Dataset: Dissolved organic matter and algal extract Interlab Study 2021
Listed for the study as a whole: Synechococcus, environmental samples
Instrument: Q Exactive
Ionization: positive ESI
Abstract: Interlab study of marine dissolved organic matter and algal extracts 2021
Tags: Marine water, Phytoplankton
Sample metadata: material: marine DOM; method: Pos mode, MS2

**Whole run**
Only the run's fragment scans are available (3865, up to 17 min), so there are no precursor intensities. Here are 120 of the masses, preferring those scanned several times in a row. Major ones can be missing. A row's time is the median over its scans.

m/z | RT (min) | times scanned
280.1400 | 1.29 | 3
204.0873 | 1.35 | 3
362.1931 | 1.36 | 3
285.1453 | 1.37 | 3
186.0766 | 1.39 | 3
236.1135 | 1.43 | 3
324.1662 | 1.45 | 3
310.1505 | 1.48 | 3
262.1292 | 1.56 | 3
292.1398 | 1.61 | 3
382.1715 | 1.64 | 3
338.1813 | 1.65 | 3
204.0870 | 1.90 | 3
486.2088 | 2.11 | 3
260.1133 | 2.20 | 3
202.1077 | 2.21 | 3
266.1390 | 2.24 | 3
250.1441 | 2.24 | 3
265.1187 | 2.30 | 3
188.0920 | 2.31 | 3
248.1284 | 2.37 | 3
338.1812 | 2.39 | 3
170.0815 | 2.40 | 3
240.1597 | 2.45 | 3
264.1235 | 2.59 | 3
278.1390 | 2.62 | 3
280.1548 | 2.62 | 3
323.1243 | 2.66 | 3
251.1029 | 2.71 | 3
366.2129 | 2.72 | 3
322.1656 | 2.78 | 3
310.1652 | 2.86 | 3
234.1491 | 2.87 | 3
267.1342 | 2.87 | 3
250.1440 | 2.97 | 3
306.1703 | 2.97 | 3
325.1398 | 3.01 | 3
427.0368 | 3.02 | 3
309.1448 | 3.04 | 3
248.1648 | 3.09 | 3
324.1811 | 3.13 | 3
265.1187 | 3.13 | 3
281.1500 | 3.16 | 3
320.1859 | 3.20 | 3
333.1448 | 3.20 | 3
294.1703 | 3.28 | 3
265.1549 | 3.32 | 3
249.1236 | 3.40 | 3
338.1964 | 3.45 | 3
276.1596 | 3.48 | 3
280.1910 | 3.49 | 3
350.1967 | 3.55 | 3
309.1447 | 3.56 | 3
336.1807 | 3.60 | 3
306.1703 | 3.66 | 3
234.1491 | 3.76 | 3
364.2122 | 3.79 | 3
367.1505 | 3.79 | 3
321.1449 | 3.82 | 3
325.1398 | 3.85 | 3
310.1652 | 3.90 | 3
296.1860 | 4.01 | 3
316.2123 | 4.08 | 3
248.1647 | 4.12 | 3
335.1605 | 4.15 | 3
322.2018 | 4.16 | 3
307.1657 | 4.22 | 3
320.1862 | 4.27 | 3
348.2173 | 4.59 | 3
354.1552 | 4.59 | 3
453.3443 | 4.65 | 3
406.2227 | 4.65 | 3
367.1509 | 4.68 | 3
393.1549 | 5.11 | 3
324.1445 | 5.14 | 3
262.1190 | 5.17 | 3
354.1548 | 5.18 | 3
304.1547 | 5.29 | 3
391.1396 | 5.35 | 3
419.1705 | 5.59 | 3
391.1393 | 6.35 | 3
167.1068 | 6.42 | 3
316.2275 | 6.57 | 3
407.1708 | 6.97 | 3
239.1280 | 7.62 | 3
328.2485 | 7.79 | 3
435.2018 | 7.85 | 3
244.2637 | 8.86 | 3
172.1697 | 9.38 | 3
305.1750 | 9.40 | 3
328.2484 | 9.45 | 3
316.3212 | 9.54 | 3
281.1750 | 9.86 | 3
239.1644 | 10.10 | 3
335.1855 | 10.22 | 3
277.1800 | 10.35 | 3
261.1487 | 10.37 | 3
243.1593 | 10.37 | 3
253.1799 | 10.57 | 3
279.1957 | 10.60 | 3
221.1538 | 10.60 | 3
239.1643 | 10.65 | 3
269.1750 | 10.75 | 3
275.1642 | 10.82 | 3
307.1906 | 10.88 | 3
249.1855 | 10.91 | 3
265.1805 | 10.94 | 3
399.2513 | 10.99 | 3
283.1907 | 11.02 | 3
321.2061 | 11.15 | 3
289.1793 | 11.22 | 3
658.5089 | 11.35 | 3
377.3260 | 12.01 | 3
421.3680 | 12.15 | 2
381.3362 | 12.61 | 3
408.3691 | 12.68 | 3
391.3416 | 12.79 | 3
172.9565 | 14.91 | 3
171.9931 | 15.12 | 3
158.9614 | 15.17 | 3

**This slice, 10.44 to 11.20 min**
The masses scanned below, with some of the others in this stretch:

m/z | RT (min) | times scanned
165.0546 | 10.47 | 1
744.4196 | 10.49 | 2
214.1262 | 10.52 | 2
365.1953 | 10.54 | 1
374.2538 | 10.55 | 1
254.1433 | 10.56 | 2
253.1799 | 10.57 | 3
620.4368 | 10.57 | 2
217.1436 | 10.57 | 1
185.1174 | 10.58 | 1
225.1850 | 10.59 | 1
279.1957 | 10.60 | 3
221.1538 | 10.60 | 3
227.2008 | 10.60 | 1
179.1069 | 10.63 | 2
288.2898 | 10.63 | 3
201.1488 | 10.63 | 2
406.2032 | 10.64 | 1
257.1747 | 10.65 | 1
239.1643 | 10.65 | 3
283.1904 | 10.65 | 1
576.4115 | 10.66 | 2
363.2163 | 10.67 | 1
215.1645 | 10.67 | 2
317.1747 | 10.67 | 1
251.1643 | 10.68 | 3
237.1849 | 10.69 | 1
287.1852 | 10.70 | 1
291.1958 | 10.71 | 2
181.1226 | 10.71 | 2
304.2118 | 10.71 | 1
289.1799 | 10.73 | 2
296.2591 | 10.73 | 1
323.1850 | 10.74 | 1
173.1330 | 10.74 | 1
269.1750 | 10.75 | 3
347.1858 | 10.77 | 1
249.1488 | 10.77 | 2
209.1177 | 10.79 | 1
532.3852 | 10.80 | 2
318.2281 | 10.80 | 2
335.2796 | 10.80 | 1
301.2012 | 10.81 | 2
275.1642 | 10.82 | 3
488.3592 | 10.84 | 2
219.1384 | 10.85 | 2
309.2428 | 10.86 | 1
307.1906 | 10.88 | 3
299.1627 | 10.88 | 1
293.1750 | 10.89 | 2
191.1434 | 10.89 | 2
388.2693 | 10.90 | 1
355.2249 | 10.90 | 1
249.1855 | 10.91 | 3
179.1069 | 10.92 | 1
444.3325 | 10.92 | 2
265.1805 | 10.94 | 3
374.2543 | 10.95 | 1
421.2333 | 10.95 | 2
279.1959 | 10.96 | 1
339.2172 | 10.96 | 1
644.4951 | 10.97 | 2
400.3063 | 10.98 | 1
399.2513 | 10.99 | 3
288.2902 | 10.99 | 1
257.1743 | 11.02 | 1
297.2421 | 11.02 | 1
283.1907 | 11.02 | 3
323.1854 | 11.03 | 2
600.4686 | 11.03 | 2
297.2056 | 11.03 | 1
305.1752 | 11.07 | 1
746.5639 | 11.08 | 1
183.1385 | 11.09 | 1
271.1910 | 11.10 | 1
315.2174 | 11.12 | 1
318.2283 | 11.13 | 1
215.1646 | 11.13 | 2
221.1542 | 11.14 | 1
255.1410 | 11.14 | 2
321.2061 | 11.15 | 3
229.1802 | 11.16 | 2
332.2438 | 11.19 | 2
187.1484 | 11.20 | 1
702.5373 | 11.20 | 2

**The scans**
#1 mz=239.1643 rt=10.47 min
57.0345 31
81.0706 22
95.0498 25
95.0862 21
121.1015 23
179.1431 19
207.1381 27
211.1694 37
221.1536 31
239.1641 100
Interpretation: Composition C14H23O3+; not identified further.
Fragment ions:
57.0345: C3H5O+
81.0706: C6H9+
95.0498: C6H7O+
95.0862: C7H11+
179.1431: C12H19O+
207.1381: C13H19O2+
211.1694: C13H23O2+
221.1536: C14H21O2+
239.1641: C14H23O3+ (precursor)

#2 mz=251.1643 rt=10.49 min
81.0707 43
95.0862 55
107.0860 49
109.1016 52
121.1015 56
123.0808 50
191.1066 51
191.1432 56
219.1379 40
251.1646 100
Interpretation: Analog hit: 2-Methyl-6-methylidene-9-propan-2-yl-11-oxatricyclo[6.2.1.01,5]undecan-8-ol | C=C1CC2(O)OC3(CC2C(C)C)C(C)CCC13 | [M+H-H2O]+ | delta +31.9898 | +O2. That gives C15H23O3+. Likely change: two more oxygens. The formula is firmer than the structure.
Fragment ions:
81.0707: C6H9+
95.0862: C7H11+
107.0860: C8H11+
109.1016: C8H13+
191.1066: C12H15O2+
191.1432: C13H19O+
251.1646: C15H23O3+ (precursor)

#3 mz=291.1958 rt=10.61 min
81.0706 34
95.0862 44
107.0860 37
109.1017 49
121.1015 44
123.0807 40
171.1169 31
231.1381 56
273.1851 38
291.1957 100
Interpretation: Composition C18H27O3+; not identified further.
Fragment ions:
81.0706: C6H9+
95.0862: C7H11+
107.0860: C8H11+
109.1017: C8H13+
171.1169: C13H15+
231.1381: C15H19O2+
273.1851: C18H25O2+
291.1957: C18H27O3+ (precursor)

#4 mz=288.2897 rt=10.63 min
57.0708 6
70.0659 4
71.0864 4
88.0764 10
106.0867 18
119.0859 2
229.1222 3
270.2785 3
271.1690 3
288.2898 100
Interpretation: Composition C17H38NO2+; not identified further.
Chance of each structure for C17H34O2 [M+NH4]+:
Methyl hexadecanoate, CCCCCCCCCCCCCCCC(=O)OC: 24%
FA 17:0, CCCCCCCCCCCCCCCCC(=O)O: 9%
not listed: 67%
Fragment ions:
57.0708: C4H9+
70.0659: C4H8N+
71.0864: C5H11+
88.0764: C4H10NO+
106.0867: C4H12NO2+
288.2898: C17H38NO2+ (precursor)

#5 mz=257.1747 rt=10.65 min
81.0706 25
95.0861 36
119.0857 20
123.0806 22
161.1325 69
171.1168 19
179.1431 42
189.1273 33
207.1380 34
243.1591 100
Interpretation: A weak lead: FA 13:2;O2 methyl ester, C14H24O4, [M+H]+.
Fragment ions:
81.0706: C6H9+
95.0861: C7H11+
119.0857: C9H11+
161.1325: C12H17+
171.1168: C13H15+
179.1431: C12H19O+
189.1273: C13H17O+
207.1380: C13H19O2+
243.1591: C13H23O4+

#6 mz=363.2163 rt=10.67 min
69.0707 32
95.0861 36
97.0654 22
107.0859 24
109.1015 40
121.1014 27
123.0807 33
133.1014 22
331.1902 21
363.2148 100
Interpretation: Ion formula probably C19H32NaO5+. Another ion of the same compound would help confirm this.
Fragment ions:
69.0707: C5H9+
95.0861: C7H11+
97.0654: C6H9O+
107.0859: C8H11+
109.1015: C8H13+
331.1902: C18H28NaO4+
363.2148: C19H32NaO5+ (precursor)

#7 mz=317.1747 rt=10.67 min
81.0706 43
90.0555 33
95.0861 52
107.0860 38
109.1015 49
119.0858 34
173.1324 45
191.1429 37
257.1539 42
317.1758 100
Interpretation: Composition C19H25O4+; not identified further.
Chance of each structure for C19H24O4 [M+H]+:
gibberellin A9, C=C1CC23CC1CCC2C12CCCC(C)(C(=O)O1)C2C3C(=O)O: 18%
not listed: 82%
Fragment ions:
81.0706: C6H9+
95.0861: C7H11+
107.0860: C8H11+
109.1015: C8H13+
119.0858: C9H11+
173.1324: C13H17+
191.1429: C13H19O+
257.1539: C17H21O2+
317.1758: C19H25O4+ (precursor)

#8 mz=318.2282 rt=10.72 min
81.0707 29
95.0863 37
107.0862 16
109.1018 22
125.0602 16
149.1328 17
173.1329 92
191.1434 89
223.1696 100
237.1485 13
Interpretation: C16H32NO5+; most likely C16H28O5 as [M+NH4]+. No structure assigned.
Fragment ions:
81.0707: C6H9+
95.0863: C7H11+
107.0862: C8H11+
109.1018: C8H13+
125.0602: C7H9O2+
149.1328: C11H17+
173.1329: C13H17+
191.1434: C13H19O+
223.1696: C14H23O2+
237.1485: C14H21O3+

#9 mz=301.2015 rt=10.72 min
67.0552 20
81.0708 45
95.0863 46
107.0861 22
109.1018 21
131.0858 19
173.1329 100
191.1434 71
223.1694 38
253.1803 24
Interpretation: Elutes with scan 8, and the two masses fit one molecule, C16H28O5, as [M+NH4]+ there and [M+H]+ here. So this ion is probably C16H29O5+.
Fragment ions:
67.0552: C5H7+
81.0708: C6H9+
95.0863: C7H11+
107.0861: C8H11+
109.1018: C8H13+
131.0858: C10H11+
173.1329: C13H17+
191.1434: C13H19O+
223.1694: C14H23O2+
253.1803: C15H25O3+

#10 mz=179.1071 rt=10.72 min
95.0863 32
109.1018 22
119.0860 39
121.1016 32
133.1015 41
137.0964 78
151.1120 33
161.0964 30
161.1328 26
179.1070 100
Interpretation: Composition C11H15O2+; not identified further. Possibly formed in the source.
Fragment ions:
95.0863: C7H11+
109.1018: C8H13+
119.0860: C9H11+
137.0964: C9H13O+
151.1120: C10H15O+
161.0964: C11H13O+
179.1070: C11H15O2+ (precursor)

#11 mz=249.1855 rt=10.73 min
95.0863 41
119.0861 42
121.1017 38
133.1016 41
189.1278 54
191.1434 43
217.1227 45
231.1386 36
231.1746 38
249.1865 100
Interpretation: Composition C16H25O2+; not identified further.
Fragment ions:
95.0863: C7H11+
119.0861: C9H11+
189.1278: C13H17O+
191.1434: C13H19O+
231.1746: C16H23O+
249.1865: C16H25O2+ (precursor)

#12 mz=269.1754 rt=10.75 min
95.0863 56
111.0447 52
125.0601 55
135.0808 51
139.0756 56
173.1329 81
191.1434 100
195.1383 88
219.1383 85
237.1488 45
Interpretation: Composition C15H25O4+; not identified further.
Fragment ions:
95.0863: C7H11+
111.0447: C6H7O2+
125.0601: C7H9O2+
135.0808: C9H11O+
139.0756: C8H11O2+
173.1329: C13H17+
191.1434: C13H19O+
195.1383: C12H19O2+
219.1383: C14H19O2+
237.1488: C14H21O3+

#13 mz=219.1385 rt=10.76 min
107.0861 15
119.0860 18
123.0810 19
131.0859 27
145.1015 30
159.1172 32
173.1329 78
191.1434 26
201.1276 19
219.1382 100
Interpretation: Composition C14H19O2+; not identified further.
Fragment ions:
107.0861: C8H11+
119.0860: C9H11+
131.0859: C10H11+
145.1015: C11H13+
159.1172: C12H15+
173.1329: C13H17+
191.1434: C13H19O+
201.1276: C14H17O+
219.1382: C14H19O2+ (precursor)

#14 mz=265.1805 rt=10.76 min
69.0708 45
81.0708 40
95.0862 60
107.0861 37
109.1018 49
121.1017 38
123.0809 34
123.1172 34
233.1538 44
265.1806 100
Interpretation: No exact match. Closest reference: 2-Methyl-6-methylidene-9-propan-2-yl-11-oxatricyclo[6.2.1.01,5]undecan-8-ol, C=C1CC2(O)OC3(CC2C(C)C)C(C)CCC13 ([M+H-H2O]+ 219.1743), shifted by +46.0055 (+CH2O2). Ion formula C16H25O3+. The scaffold is a hypothesis.
Fragment ions:
69.0708: C5H9+
81.0708: C6H9+
95.0862: C7H11+
107.0861: C8H11+
109.1018: C8H13+
123.1172: C9H15+
265.1806: C16H25O3+ (precursor)

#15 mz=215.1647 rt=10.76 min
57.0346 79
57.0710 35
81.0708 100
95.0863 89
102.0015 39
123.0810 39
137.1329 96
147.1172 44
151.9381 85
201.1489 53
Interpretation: C12H23O3+; most likely C12H22O3 as [M+H]+. No structure assigned.
Fragment ions:
57.0346: C3H5O+
57.0710: C4H9+
81.0708: C6H9+
95.0863: C7H11+
137.1329: C10H17+
147.1172: C11H15+
201.1489: C11H21O3+

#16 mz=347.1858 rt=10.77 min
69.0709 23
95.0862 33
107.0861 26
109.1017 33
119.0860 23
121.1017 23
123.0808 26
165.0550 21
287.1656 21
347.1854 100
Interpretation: Composition C20H27O5+; not identified further.
Fragment ions:
69.0709: C5H9+
95.0862: C7H11+
107.0861: C8H11+
109.1017: C8H13+
119.0860: C9H11+
165.0550: C9H9O3+
287.1656: C18H23O3+
347.1854: C20H27O5+ (precursor)

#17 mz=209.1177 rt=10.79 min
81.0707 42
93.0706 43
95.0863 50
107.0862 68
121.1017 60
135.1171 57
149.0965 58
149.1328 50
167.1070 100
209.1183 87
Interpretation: Composition C12H17O3+; not identified further.
Fragment ions:
81.0707: C6H9+
93.0706: C7H9+
95.0863: C7H11+
107.0862: C8H11+
135.1171: C10H15+
149.0965: C10H13O+
167.1070: C10H15O2+
209.1183: C12H17O3+ (precursor)

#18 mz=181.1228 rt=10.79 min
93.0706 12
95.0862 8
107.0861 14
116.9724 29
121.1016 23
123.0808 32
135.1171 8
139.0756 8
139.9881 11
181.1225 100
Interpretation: Composition C11H17O2+; not identified further. Possibly formed in the source.
Fragment ions:
93.0706: C7H9+
95.0862: C7H11+
107.0861: C8H11+
135.1171: C10H15+
139.0756: C8H11O2+
181.1225: C11H17O2+ (precursor)

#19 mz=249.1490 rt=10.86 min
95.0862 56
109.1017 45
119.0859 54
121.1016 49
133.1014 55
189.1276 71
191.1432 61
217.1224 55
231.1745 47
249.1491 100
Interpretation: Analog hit: Walleminone | C=C1CC(O)C(O)C(C)C(=O)CC2C1CC2(C)C | [M+H-H2O]+ | delta +13.9793 | +O -H2. That gives C15H21O3+. The formula is firmer than the structure.
Fragment ions:
95.0862: C7H11+
109.1017: C8H13+
119.0859: C9H11+
189.1276: C13H17O+
191.1432: C13H19O+
249.1491: C15H21O3+ (precursor)

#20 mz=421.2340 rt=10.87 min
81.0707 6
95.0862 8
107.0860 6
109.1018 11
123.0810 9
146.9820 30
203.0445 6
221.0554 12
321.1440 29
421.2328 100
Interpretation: [M+Na]+ of C18H39O7P: Tri(butoxyethyl)phosphate, CCCCOCCOP(=O)(OCCOCCCC)OCCOCCCC.
Chance of each structure for C18H39O7P [M+Na]+:
Tri(butoxyethyl)phosphate, CCCCOCCOP(=O)(OCCOCCCC)OCCOCCCC: 100%
not listed: 0%
Fragment ions:
81.0707: C6H9+
95.0862: C7H11+
107.0860: C8H11+
109.1018: C8H13+
146.9820: C2H5NaO4P+
203.0445: C6H13NaO4P+
221.0554: C6H15NaO5P+
321.1440: C12H27NaO6P+
421.2328: C18H39NaO7P+ (precursor)

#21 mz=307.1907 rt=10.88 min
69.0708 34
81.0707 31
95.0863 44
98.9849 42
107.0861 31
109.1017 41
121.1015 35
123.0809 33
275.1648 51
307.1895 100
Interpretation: Composition C18H27O4+; not identified further.
Fragment ions:
69.0708: C5H9+
81.0707: C6H9+
95.0863: C7H11+
107.0861: C8H11+
109.1017: C8H13+
275.1648: C17H23O3+
307.1895: C18H27O4+ (precursor)

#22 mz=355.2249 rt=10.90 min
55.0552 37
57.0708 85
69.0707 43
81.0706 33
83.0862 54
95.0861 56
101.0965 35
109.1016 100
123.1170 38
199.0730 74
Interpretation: C16H36O6P+; most likely C16H35O6P as [M+H]+. No structure assigned. A better scan would help confirm this.
Chance of each structure for C16H35O6P [M+H]+:
CCCCOCCOP(=O)(OCCCC)OCCOCCCC (in silico): 17%
not listed: 83%
Fragment ions:
55.0552: C4H7+
57.0708: C4H9+
69.0707: C5H9+
81.0706: C6H9+
83.0862: C6H11+
95.0861: C7H11+
101.0965: C6H13O+
109.1016: C8H13+
123.1170: C9H15+
199.0730: C6H16O5P+

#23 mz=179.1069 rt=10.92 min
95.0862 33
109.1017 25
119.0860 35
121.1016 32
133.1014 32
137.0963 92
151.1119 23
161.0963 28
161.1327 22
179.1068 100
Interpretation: Composition C11H15O2+; not identified further.
Fragment ions:
95.0862: C7H11+
109.1017: C8H13+
119.0860: C9H11+
137.0963: C9H13O+
151.1119: C10H15O+
161.0963: C11H13O+
179.1068: C11H15O2+ (precursor)

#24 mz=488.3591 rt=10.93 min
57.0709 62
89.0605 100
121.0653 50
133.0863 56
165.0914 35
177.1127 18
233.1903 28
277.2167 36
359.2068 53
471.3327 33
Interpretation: Likely CC(C)(C)CC(C)(C)c1ccc(OCCOCCOCCOCCOCCOCCO)cc1 (C26H46O7, [M+NH4]+).
Chance of each structure for C26H46O7 [M+NH4]+:
CC(C)(C)CC(C)(C)c1ccc(OCCOCCOCCOCCOCCOCCO)cc1: 77%
not listed: 23%
Fragment ions:
57.0709: C4H9+ (*C(C)(C)C)
121.0653: C8H9O+
165.0914: C10H13O2+
233.1903: C16H25O+ (*CCOc1ccc(C(C)(C)CC(C)(C)C)cc1)
359.2068: C18H31O7+ (*c1ccc(OCCOCCOCCOCCOCCOCCO)cc1)
471.3327: C26H47O7+

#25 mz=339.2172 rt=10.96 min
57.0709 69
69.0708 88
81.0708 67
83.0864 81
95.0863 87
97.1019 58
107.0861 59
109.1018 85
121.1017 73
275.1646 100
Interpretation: Ion formula probably C19H31O5+.
Fragment ions:
57.0709: C4H9+
69.0708: C5H9+
81.0708: C6H9+
83.0864: C6H11+
95.0863: C7H11+
97.1019: C7H13+
107.0861: C8H11+
109.1018: C8H13+
275.1646: C17H23O3+

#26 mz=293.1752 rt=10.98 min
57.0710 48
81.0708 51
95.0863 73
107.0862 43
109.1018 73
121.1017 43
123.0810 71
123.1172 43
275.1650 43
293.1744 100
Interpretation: Composition C17H25O4+; not identified further.
Fragment ions:
57.0710: C4H9+
81.0708: C6H9+
95.0863: C7H11+
107.0862: C8H11+
109.1018: C8H13+
123.1172: C9H15+
275.1650: C17H23O3+
293.1744: C17H25O4+ (precursor)

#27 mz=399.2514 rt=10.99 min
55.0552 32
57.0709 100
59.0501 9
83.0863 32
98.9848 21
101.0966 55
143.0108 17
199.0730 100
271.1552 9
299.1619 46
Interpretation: Elutes with scan 20, and together they fit one molecule, C18H39O7P, as [M+Na]+ there and [M+H]+ here. [M+H]+ of C18H39O7P: Tri(butoxyethyl)phosphate, CCCCOCCOP(=O)(OCCOCCCC)OCCOCCCC.
Chance of each structure for C18H39O7P [M+H]+:
Tri(butoxyethyl)phosphate, CCCCOCCOP(=O)(OCCOCCCC)OCCOCCCC: 97%
not listed: 3%
Fragment ions:
55.0552: C4H7+
57.0709: C4H9+ (*CCCC)
59.0501: C3H7O+
83.0863: C6H11+
98.9848: H4O4P+
101.0966: C6H13O+ (*CCOCCCC)
143.0108: C2H8O5P+
199.0730: C6H16O5P+
299.1619: C12H28O6P+ (*OP(=O)(OCCOCCCC)OCCOCCCC)

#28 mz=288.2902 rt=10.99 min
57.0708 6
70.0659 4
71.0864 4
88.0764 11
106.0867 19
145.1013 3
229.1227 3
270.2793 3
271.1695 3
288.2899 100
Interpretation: Composition C17H38NO2+; not identified further.
Fragment ions:
57.0708: C4H9+
71.0864: C5H11+
270.2793: C17H36NO+
288.2899: C17H38NO2+ (precursor)

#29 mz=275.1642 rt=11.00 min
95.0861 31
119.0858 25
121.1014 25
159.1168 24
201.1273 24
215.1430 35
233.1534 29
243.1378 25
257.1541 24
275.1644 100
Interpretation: Composition C17H23O3+; not identified further.
Fragment ions:
95.0861: C7H11+
119.0858: C9H11+
159.1168: C12H15+
201.1273: C14H17O+
215.1430: C15H19O+
233.1534: C15H21O2+
243.1378: C16H19O2+
257.1541: C17H21O2+
275.1644: C17H23O3+ (precursor)

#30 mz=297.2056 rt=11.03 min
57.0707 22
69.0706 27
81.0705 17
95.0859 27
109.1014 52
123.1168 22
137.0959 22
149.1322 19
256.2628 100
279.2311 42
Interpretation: Ion formula probably C17H29O4+. A better scan would help confirm this.
Fragment ions:
57.0707: C4H9+
69.0706: C5H9+
81.0705: C6H9+
95.0859: C7H11+
109.1014: C8H13+
123.1168: C9H15+
137.0959: C9H13O+
149.1322: C11H17+

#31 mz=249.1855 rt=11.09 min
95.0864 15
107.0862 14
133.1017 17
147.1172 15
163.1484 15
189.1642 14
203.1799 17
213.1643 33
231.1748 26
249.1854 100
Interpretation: Composition C16H25O2+; not identified further.
Fragment ions:
95.0864: C7H11+
107.0862: C8H11+
147.1172: C11H15+
163.1484: C12H19+
189.1642: C14H21+
203.1799: C15H23+
213.1643: C16H21+
231.1748: C16H23O+
249.1854: C16H25O2+ (precursor)

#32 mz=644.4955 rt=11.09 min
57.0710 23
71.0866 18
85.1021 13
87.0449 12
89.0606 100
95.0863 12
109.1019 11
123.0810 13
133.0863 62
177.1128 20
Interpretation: C32H70NO11+; most likely C32H66O11 as [M+NH4]+. No structure assigned. Likely class: Organooxygen compounds.
Chance of each structure for C32H66O11 [M+NH4]+:
CCCCCCCCCCCCOCCOCCOCCOCCOCCOCCOCCOCCOCCOCCO: 53%
not listed: 47%
Fragment ions:
57.0710: C4H9+
71.0866: C5H11+
85.1021: C6H13+
87.0449: C4H7O2+
89.0606: C4H9O2+
95.0863: C7H11+
109.1019: C8H13+
177.1128: C8H17O4+

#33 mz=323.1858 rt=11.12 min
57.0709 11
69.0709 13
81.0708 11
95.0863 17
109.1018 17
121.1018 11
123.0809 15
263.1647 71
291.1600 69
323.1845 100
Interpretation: C18H27O5+; most likely C18H26O5 as [M+H]+. No structure assigned.
Fragment ions:
57.0709: C4H9+
69.0709: C5H9+
81.0708: C6H9+
95.0863: C7H11+
109.1018: C8H13+
263.1647: C16H23O3+
291.1600: C17H23O4+
323.1845: C18H27O5+ (precursor)

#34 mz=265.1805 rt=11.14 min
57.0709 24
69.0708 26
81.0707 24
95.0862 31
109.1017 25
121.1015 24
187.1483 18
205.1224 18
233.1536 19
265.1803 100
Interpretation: Composition C16H25O3+; not identified further.
Fragment ions:
57.0709: C4H9+
69.0708: C5H9+
81.0707: C6H9+
95.0862: C7H11+
109.1017: C8H13+
187.1483: C14H19+
205.1224: C13H17O2+
233.1536: C15H21O2+
265.1803: C16H25O3+ (precursor)

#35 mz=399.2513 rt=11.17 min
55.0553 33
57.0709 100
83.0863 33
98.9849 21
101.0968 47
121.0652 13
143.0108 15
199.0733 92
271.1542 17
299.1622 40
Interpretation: This mass peaks at the same time as that of scan 20, and the two masses fit one molecule, C18H39O7P, as [M+Na]+ there and [M+H]+ here. [M+H]+ of C18H39O7P: Tri(butoxyethyl)phosphate, CCCCOCCOP(=O)(OCCOCCCC)OCCOCCCC.
Chance of each structure for C18H39O7P [M+H]+:
Tri(butoxyethyl)phosphate, CCCCOCCOP(=O)(OCCOCCCC)OCCOCCCC: 93%
not listed: 7%
Fragment ions:
55.0553: C4H7+
57.0709: C4H9+ (*CCCC)
83.0863: C6H11+
98.9849: H4O4P+
101.0968: C6H13O+ (*CCOCCCC)
121.0652: C8H9O+
143.0108: C2H8O5P+
199.0733: C6H16O5P+
299.1622: C12H28O6P+ (*OP(=O)(OCCOCCCC)OCCOCCCC)

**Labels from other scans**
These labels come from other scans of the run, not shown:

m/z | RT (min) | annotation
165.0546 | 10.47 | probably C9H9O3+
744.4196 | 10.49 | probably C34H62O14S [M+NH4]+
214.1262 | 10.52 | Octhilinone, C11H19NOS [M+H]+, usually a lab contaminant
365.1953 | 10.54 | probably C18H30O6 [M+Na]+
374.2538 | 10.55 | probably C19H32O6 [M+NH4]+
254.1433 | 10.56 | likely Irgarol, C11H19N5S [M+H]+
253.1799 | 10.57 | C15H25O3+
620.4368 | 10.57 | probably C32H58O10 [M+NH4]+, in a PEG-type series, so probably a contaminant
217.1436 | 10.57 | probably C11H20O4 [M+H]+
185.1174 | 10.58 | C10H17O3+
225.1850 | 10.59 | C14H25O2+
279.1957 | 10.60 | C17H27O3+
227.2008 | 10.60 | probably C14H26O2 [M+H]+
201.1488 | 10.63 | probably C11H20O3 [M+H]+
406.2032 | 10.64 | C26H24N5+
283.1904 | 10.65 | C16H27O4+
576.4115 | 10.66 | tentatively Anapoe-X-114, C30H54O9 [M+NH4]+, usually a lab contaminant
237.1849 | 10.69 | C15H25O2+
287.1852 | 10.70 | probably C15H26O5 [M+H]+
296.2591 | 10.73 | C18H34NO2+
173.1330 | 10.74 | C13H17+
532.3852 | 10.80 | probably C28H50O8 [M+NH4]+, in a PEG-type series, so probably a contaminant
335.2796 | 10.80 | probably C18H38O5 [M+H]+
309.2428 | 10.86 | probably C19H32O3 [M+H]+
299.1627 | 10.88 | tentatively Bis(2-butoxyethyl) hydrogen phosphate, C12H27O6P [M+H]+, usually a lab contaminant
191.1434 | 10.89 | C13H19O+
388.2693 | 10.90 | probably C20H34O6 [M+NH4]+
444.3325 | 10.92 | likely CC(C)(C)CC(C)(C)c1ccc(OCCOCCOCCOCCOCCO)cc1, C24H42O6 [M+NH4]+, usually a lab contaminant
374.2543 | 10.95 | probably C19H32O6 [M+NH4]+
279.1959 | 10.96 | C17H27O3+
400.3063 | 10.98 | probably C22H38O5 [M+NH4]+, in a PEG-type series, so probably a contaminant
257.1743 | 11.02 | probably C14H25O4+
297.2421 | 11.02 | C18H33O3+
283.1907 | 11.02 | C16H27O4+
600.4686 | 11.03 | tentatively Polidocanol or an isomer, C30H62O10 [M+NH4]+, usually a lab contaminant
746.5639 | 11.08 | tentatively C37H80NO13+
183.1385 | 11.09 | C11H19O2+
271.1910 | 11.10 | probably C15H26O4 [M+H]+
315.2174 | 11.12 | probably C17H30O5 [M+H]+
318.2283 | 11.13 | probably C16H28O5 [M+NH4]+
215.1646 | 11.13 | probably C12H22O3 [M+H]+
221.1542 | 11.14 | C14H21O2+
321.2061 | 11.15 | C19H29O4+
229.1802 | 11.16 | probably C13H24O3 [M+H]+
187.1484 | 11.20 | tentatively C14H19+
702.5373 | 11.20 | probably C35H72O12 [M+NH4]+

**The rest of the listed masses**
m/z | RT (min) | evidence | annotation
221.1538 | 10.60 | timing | probably [M+H-2H2O]+ of the molecule that gives 257.1747 (tentatively FA 13:2;O2 methyl ester)
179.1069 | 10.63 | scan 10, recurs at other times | C11H15O2+ (perhaps background, or a peak's tail)
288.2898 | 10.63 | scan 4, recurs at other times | C17H38NO2+ (perhaps background, or a peak's tail)
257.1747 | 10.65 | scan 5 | tentatively FA 13:2;O2 methyl ester, C14H24O4 [M+H]+
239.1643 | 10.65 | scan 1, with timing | probably [M+H-H2O]+ of the molecule that gives 257.1747 (tentatively FA 13:2;O2 methyl ester)
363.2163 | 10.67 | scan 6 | tentatively C19H32NaO5+
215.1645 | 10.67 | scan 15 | probably C12H22O3 [M+H]+
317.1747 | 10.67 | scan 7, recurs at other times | C19H25O4+ (perhaps background, or a peak's tail)
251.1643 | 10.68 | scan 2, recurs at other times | C15H23O3+ (perhaps background, or a peak's tail)
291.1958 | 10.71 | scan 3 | C18H27O3+
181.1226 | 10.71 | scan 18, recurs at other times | C11H17O2+ (perhaps background, or a peak's tail)
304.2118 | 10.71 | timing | probably [M+NH4]+ of the molecule that gives 287.1852 (C15H26O5)
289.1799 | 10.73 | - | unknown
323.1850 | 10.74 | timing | probably [M+Na]+ of the molecule that gives 301.2012 (C16H28O5)
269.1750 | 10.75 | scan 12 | C15H25O4+
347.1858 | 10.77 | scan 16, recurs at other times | C20H27O5+ (perhaps background, or a peak's tail)
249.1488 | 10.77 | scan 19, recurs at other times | C15H21O3+ (perhaps background, or a peak's tail)
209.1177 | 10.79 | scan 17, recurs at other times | C12H17O3+ (perhaps background, or a peak's tail)
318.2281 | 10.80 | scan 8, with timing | probably [M+NH4]+ of the molecule that gives 301.2012 (C16H28O5)
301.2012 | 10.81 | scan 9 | probably C16H28O5 [M+H]+
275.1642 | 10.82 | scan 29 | C17H23O3+
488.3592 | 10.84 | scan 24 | likely CC(C)(C)CC(C)(C)c1ccc(OCCOCCOCCOCCOCCOCCO)cc1, C26H46O7 [M+NH4]+, usually a lab contaminant
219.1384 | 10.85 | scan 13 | C14H19O2+
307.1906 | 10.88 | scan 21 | C18H27O4+
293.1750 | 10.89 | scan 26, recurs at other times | C17H25O4+ (perhaps background, or a peak's tail)
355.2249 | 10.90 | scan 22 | probably C16H35O6P [M+H]+
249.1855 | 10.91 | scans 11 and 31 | C16H25O2+
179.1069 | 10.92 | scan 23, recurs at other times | C11H15O2+ (perhaps background, or a peak's tail)
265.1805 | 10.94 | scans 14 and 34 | C16H25O3+
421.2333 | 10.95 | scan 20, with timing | probably [M+Na]+ of the molecule that gives 399.2513 (Tri(butoxyethyl)phosphate), usually a lab contaminant
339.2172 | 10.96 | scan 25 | tentatively C19H31O5+
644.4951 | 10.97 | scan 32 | probably C32H66O11 [M+NH4]+
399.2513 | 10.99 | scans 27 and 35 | Tri(butoxyethyl)phosphate, C18H39O7P [M+H]+, usually a lab contaminant
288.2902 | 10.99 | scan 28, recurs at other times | C17H38NO2+ (perhaps background, or a peak's tail)
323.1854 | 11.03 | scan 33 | probably C18H26O5 [M+H]+
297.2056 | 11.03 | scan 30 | tentatively C17H29O4+
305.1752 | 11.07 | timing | probably [M+H-H2O]+ of the molecule that gives 323.1854 (C18H26O5)
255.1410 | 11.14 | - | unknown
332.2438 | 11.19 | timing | probably [M+NH4]+ of the molecule that gives 315.2174 (C17H30O5)

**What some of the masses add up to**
- At 10.65 min, 3 masses probably come from one molecule, tentatively FA 13:2;O2 methyl ester (C14H24O4): 257.1747 [M+H]+, 239.1643 [M+H-H2O]+ and 221.1538 [M+H-2H2O]+.
- At 10.70 min, 2 masses probably come from one molecule, C15H26O5: 287.1852 [M+H]+ and 304.2118 [M+NH4]+.
- At 10.81 min, 3 masses probably come from one molecule, C16H28O5: 301.2012 [M+H]+, 323.1850 [M+Na]+ and 318.2281 [M+NH4]+.
- At 10.99 min, 2 masses probably come from one molecule, Tri(butoxyethyl)phosphate (C18H39O7P), usually a lab contaminant: 399.2513 [M+H]+ and 421.2333 [M+Na]+.
- At 11.03 min, 2 masses probably come from one molecule, C18H26O5: 323.1854 [M+H]+ and 305.1752 [M+H-H2O]+.
- At 11.12 min, 2 masses probably come from one molecule, C17H30O5: 315.2174 [M+H]+ and 332.2438 [M+NH4]+.